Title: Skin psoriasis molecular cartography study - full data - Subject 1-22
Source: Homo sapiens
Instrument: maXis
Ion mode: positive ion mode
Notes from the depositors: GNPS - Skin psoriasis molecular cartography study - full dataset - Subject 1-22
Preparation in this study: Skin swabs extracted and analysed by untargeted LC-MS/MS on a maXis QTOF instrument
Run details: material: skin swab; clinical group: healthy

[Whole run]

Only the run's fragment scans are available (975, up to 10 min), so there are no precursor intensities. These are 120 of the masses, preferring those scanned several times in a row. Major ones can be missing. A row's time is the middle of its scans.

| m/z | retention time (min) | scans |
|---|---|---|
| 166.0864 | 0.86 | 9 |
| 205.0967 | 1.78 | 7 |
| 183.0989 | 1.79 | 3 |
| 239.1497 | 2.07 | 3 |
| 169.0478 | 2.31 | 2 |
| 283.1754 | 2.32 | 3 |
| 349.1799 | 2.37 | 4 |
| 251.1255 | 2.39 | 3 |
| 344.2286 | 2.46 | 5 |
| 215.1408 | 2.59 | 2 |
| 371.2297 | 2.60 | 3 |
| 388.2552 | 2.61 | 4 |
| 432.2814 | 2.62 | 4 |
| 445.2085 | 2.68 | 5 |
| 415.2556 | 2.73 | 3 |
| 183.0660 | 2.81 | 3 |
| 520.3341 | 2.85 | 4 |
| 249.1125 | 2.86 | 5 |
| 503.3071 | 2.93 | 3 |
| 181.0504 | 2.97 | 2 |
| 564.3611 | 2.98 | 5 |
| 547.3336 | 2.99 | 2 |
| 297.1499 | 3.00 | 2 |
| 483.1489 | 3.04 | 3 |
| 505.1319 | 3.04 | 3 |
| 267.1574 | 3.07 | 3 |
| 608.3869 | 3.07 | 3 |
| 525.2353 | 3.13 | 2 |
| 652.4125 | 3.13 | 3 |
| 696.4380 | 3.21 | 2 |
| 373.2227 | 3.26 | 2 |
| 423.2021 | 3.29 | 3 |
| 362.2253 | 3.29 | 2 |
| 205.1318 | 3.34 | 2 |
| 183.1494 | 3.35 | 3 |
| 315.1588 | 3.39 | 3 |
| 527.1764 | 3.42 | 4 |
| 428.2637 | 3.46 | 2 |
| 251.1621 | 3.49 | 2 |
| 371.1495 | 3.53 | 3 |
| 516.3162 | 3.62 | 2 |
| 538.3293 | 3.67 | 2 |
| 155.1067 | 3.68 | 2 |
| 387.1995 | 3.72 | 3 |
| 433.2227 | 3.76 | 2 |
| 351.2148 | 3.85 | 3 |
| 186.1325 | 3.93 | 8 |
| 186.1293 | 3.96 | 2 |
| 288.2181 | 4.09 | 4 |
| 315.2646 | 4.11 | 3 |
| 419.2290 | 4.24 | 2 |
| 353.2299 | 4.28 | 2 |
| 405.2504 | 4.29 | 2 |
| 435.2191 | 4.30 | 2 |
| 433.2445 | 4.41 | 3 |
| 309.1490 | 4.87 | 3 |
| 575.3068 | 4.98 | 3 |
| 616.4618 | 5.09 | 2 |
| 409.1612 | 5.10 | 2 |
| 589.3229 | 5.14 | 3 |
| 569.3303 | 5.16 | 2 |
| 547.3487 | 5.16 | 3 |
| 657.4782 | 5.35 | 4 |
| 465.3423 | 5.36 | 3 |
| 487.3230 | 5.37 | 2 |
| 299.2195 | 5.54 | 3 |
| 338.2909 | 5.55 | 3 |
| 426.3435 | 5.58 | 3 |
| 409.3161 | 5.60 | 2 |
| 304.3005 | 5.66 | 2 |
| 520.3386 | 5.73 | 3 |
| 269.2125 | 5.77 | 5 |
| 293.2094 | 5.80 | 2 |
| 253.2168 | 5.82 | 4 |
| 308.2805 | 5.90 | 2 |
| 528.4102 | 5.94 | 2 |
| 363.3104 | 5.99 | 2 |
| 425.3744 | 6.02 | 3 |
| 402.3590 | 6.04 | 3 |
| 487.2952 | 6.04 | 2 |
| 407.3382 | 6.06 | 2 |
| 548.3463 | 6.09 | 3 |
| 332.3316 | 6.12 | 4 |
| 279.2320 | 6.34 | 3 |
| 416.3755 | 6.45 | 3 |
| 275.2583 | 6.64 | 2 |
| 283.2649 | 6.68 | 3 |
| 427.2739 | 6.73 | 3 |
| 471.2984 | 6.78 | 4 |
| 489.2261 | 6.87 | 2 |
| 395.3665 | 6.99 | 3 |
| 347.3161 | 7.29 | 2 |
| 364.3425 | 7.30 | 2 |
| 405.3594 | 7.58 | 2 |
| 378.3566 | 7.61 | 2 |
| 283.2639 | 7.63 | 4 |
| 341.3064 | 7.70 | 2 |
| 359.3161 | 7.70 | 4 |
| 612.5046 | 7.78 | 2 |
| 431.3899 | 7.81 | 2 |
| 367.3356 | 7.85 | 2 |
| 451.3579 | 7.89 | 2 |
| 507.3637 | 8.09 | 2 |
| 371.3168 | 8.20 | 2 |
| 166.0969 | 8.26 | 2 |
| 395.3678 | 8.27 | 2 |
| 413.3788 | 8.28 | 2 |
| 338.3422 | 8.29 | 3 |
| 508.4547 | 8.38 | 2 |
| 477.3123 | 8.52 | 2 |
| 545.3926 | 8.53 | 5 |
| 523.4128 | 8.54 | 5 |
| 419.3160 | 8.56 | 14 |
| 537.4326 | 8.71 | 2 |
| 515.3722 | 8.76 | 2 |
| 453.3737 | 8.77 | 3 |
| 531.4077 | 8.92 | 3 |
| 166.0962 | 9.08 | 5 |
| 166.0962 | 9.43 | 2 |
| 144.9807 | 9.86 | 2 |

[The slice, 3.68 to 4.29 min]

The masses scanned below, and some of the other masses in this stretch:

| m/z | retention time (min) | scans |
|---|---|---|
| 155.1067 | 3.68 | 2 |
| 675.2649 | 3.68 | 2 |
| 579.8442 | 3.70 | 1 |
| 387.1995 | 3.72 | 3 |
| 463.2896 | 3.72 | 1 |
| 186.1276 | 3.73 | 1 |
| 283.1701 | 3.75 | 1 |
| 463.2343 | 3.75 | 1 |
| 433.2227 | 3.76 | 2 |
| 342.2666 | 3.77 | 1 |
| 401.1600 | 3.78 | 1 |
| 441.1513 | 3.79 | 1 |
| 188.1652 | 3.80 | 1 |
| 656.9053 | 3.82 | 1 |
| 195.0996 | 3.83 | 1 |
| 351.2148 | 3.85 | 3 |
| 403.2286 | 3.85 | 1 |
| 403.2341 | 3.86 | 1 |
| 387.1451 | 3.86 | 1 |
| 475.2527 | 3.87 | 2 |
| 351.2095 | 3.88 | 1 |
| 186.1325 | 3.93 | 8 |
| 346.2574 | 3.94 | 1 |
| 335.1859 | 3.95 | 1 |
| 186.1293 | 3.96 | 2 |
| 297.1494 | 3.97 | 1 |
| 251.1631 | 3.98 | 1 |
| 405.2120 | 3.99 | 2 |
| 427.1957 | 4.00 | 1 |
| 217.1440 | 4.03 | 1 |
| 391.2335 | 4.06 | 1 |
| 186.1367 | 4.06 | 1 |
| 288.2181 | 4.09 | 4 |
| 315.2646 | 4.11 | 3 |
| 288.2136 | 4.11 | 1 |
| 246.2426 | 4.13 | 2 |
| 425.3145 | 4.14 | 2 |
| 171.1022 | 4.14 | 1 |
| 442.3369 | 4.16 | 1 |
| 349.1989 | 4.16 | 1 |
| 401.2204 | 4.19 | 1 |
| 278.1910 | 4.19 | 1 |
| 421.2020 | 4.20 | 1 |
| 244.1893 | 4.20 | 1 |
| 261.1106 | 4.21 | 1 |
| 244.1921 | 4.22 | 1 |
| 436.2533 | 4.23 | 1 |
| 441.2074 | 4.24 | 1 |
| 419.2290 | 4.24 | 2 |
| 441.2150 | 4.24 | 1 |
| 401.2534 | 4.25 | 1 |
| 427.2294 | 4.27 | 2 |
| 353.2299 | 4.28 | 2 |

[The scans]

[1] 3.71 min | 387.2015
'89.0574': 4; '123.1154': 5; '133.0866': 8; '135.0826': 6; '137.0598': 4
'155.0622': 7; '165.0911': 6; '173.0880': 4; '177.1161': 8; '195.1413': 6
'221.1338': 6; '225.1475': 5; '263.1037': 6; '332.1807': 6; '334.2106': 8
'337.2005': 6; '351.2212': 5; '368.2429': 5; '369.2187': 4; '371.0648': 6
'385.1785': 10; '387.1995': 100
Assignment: Precursor loses C6H10O5 to 225.1475. Small ions: 133.0866 C6H13O3+.

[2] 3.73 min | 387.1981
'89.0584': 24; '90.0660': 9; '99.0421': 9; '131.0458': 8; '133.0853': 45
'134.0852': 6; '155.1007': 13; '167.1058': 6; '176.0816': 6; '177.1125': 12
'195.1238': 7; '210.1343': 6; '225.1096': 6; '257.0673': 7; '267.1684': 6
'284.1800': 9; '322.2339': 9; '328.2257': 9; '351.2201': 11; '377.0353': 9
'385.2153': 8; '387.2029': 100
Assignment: Precursor loses HCl to 351.2201. Small ions: 89.0584 C4H9O2+.

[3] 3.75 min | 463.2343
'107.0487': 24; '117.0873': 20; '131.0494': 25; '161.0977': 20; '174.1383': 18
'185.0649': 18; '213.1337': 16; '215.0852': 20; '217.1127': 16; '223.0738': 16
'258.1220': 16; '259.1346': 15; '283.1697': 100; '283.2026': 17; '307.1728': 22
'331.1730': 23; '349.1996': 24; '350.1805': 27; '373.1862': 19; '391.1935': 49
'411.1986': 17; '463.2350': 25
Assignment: Composition C25H35O8+; not identified further. This scan alone may not settle the call.

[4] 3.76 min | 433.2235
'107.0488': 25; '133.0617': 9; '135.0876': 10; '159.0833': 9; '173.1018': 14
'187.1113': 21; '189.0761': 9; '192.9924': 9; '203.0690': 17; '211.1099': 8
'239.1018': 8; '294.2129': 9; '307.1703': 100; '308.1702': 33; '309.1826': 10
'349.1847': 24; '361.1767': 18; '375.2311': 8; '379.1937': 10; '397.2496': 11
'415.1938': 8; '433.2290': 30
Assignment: Tentative composition C24H33O7+. This scan alone may not settle the call. (p = 0.80).
Assigned peaks: 107.0488 C7H7O+; 187.1113 C13H15O+; 189.0761 C8H13O5+; 203.0690 C12H11O3+; 307.1703 C21H23O2+; 309.1826 C21H25O2+; 361.1767 C24H25O3+

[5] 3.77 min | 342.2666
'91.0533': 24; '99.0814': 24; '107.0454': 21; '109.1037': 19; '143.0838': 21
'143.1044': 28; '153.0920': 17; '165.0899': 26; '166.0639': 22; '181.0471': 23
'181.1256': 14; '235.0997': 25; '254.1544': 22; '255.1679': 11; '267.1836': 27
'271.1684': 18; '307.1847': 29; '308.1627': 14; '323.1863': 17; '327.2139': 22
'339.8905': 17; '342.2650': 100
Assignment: Small ions: 153.0920 C9H13O2+, 99.0814 C6H11O+.

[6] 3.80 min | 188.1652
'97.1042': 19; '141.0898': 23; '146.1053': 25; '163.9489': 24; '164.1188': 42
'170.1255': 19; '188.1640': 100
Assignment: Tentative composition C10H22NO2+. This scan alone may not settle the call. Some main peaks are unassigned, so the spectrum may be mixed.

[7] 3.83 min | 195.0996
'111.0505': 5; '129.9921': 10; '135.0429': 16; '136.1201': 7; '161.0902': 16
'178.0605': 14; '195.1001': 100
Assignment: Tentative composition C9H16NaO3+. This scan alone may not settle the call.

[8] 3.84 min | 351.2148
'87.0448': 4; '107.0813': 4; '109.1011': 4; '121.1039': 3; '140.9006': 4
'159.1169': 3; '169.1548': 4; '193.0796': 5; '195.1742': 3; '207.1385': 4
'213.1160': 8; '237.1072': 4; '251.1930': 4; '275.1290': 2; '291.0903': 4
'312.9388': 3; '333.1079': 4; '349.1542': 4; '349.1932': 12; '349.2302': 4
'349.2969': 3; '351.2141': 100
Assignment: Composition C20H31O5+; not identified further. This scan alone may not settle the call.

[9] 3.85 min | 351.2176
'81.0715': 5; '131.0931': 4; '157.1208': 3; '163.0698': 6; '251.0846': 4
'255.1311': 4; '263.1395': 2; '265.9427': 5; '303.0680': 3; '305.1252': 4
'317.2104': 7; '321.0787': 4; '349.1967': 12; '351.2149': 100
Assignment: Composition C20H31O5+; not identified further. This scan alone may not settle the call.

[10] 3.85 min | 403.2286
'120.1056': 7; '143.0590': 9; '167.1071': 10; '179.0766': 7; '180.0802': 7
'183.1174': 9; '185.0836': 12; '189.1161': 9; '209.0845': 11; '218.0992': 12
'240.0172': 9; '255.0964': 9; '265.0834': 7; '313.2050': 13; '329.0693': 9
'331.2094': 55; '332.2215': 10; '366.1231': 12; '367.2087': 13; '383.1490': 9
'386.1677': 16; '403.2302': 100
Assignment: Tentative composition C18H36NaO8+. This scan alone may not settle the call.

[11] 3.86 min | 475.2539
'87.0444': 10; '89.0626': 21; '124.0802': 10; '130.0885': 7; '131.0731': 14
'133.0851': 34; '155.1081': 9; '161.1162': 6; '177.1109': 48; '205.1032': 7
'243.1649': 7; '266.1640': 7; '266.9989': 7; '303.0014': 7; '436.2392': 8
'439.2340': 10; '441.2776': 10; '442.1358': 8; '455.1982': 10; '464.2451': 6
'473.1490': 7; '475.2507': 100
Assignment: Precursor loses 2 H2O to 439.2340. Small ions: 87.0444 C4H7O2+.

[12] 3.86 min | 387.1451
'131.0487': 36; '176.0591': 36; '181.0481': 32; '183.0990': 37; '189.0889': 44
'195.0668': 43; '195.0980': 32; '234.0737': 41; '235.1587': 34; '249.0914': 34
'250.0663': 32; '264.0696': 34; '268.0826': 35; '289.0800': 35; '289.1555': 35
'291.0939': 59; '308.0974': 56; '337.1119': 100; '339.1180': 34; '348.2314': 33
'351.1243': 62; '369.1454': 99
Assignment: Tentative composition C21H23O7+. This scan alone may not settle the call.

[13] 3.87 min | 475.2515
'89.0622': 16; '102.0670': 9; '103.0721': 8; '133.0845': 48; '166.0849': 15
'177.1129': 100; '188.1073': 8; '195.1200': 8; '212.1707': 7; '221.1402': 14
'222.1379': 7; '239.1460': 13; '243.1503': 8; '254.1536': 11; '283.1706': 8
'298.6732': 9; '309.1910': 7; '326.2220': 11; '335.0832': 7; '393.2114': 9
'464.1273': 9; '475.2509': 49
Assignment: Tentative composition C21H40NaO10+. Another ion of the same compound would help confirm this. (p = 0.53).
Assigned peaks: 133.0845 C6H13O3+; 177.1129 C8H17O4+; 309.1910 C14H29O7+; 475.2509 C21H40NaO10+ (precursor)

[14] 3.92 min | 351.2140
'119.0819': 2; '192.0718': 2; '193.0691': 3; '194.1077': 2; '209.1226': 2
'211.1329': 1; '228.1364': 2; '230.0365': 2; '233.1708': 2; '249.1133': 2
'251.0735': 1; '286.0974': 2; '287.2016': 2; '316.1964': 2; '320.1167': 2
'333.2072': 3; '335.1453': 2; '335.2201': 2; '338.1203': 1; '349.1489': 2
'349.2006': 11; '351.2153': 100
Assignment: Tentative composition C20H31O5+. This scan alone may not settle the call.

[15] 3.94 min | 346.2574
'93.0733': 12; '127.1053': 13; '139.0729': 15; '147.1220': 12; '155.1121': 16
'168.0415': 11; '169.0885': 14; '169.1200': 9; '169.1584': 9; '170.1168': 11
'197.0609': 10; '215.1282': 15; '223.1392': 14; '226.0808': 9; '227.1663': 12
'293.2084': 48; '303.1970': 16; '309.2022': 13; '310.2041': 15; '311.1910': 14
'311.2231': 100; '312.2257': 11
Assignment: Tentative composition C18H36NO5+.

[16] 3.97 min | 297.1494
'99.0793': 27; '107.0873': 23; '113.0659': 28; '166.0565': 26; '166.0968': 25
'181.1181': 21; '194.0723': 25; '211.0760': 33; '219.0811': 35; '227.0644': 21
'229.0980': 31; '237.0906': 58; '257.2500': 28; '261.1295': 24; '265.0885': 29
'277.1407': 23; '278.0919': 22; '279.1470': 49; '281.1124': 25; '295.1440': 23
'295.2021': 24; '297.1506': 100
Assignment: Composition C19H21O3+; not identified further. This scan alone may not settle the call. Some main peaks are unassigned, so the spectrum may be mixed.

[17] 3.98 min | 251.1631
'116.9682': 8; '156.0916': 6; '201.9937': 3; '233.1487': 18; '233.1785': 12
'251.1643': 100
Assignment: Tentative composition C15H23O3+. This scan alone may not settle the call.

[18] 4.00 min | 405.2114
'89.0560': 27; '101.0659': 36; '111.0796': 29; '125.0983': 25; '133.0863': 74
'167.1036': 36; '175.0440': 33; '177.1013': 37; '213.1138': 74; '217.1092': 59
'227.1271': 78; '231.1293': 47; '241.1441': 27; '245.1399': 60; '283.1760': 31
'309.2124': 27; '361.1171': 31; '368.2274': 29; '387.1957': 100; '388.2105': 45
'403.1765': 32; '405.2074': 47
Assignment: Composition C19H33O9+; not identified further. This scan alone may not settle the call.

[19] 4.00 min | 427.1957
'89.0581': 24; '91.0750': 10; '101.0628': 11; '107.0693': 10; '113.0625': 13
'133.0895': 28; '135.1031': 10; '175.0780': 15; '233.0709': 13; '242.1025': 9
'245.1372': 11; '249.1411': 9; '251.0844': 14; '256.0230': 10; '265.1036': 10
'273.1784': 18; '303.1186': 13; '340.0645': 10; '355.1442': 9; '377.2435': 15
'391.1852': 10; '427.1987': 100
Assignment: Small ions: 107.0693 C4H11O3+, 91.0750 C4H11O2+.

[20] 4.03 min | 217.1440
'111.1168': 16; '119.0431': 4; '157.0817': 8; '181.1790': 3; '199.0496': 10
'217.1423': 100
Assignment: Composition C11H21O4+; not identified further. This scan alone may not settle the call.

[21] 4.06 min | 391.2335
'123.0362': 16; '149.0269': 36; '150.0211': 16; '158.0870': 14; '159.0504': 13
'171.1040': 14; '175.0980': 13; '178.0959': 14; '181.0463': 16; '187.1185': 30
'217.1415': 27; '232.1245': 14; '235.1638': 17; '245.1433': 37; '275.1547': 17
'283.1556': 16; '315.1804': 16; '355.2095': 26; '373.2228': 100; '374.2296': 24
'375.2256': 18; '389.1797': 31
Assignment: Composition C19H35O8+; not identified further. This scan alone may not settle the call. Some main peaks are unassigned, so the spectrum may be mixed.

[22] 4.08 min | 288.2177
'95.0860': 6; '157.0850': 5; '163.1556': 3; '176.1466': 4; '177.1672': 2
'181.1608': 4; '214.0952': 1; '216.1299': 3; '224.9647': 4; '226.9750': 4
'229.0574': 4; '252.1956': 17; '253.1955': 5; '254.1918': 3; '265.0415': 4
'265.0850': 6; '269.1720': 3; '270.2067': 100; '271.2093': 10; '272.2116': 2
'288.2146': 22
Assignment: Composition C15H30NO4+; not identified further. (p = 0.94).
Assigned peaks: 95.0860 C7H11+; 157.0850 C8H13O3+; 252.1956 C15H26NO2+ loss of 2 H2O; 270.2067 C15H28NO3+ loss of H2O; 288.2146 C15H30NO4+ (precursor)

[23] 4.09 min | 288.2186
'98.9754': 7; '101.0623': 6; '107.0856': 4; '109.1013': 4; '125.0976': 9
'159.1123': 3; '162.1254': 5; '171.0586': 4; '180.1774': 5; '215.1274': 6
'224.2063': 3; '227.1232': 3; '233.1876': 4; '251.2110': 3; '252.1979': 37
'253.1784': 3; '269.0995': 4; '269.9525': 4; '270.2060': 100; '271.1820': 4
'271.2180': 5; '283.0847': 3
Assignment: Tentative composition C15H30NO4+. (p = 0.61).
Assigned peaks: 215.1274 C11H19O4+ loss of C4H11N; 270.2060 C15H28NO3+ loss of H2O

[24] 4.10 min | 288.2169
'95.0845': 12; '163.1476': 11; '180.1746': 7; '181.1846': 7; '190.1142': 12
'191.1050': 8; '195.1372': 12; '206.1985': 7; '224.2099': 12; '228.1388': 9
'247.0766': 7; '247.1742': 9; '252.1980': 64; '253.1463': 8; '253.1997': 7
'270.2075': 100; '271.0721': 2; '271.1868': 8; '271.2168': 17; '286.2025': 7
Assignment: Composition C15H30NO4+; not identified further. (p = 0.98).
Assigned peaks: 95.0845 C7H11+; 163.1476 C12H19+; 180.1746 C12H22N+; 195.1372 C12H19O2+; 270.2075 C15H28NO3+ loss of H2O

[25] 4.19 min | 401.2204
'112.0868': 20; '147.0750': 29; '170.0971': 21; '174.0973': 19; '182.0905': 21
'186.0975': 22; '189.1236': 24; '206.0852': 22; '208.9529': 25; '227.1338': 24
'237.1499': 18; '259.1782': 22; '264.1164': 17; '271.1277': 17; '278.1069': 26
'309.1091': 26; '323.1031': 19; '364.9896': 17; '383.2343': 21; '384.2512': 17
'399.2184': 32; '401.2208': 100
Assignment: Small ions: 170.0971 C12H12N+, 147.0750 C5H11N2O3+.

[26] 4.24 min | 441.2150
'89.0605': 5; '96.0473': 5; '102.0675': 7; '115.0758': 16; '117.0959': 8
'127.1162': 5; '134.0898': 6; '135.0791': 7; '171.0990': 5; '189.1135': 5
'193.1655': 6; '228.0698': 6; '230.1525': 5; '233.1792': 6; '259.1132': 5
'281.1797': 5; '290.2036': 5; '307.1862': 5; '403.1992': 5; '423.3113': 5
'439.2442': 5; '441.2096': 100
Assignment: Small ions: 115.0758 C6H11O2+, 89.0605 C4H9O2+.

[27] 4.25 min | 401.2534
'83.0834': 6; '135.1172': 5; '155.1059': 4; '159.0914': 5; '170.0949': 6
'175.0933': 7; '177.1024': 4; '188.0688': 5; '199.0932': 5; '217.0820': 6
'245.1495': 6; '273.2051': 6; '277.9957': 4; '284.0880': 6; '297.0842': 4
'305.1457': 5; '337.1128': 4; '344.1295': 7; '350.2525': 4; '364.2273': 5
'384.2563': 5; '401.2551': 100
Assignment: Small ions: 159.0914 C10H11N2+, 135.1172 C10H15+.

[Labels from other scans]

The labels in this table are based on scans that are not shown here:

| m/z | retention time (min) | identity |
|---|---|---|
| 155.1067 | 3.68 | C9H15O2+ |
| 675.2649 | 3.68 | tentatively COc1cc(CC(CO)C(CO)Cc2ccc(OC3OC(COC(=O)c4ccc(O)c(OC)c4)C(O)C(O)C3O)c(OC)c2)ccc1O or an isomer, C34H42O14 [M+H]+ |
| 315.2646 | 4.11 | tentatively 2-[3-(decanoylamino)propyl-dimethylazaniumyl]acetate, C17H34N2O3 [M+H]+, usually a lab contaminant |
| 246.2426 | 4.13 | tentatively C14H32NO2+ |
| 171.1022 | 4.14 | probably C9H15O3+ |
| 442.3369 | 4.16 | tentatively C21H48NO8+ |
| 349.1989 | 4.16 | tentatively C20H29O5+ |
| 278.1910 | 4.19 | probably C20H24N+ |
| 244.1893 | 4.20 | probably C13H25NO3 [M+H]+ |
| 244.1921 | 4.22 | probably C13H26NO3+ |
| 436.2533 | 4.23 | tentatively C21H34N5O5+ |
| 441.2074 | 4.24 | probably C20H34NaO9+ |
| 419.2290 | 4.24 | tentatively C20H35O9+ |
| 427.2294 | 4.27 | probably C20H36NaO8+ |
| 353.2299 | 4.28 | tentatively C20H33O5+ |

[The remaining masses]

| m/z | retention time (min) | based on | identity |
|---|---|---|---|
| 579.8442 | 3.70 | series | probably a PEG-type polymer or detergent, one of a series with steps of C2H4O |
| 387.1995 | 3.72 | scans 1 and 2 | unlabelled |
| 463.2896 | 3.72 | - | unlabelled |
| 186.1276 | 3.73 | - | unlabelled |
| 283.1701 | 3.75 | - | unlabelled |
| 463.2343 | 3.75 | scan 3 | probably C25H35O8+ |
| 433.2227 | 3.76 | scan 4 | tentatively C24H33O7+ |
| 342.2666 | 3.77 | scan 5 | unlabelled |
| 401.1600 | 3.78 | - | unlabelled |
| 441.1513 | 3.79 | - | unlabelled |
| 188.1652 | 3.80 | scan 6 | tentatively C10H22NO2+ (the spectrum may be mixed) |
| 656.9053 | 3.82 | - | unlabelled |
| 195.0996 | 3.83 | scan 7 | tentatively C9H16NaO3+ |
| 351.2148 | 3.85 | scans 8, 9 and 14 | probably C20H31O5+ |
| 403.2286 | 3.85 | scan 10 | tentatively C18H36NaO8+ |
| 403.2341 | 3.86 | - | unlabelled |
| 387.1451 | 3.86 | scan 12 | tentatively C21H23O7+ |
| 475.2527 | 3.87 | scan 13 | tentatively C21H40NaO10+ |
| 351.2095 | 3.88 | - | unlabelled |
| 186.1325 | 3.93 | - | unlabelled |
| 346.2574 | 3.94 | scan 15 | tentatively C18H36NO5+ |
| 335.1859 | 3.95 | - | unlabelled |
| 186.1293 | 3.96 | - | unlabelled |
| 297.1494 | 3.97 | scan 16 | probably C19H21O3+ (the spectrum may be mixed) |
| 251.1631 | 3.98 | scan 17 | tentatively C15H23O3+ |
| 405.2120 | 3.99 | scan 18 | probably C19H33O9+ |
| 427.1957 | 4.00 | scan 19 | unlabelled |
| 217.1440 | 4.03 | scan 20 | probably C11H21O4+ |
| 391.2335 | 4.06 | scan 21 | probably C19H35O8+ (the spectrum may be mixed) |
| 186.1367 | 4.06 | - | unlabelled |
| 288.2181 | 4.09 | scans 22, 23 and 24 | C15H30NO4+ |
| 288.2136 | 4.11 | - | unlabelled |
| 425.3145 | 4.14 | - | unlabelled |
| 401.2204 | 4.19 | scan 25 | unlabelled |
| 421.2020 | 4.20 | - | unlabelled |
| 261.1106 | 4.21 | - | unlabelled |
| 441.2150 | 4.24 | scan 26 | unlabelled |
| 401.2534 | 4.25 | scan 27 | unlabelled |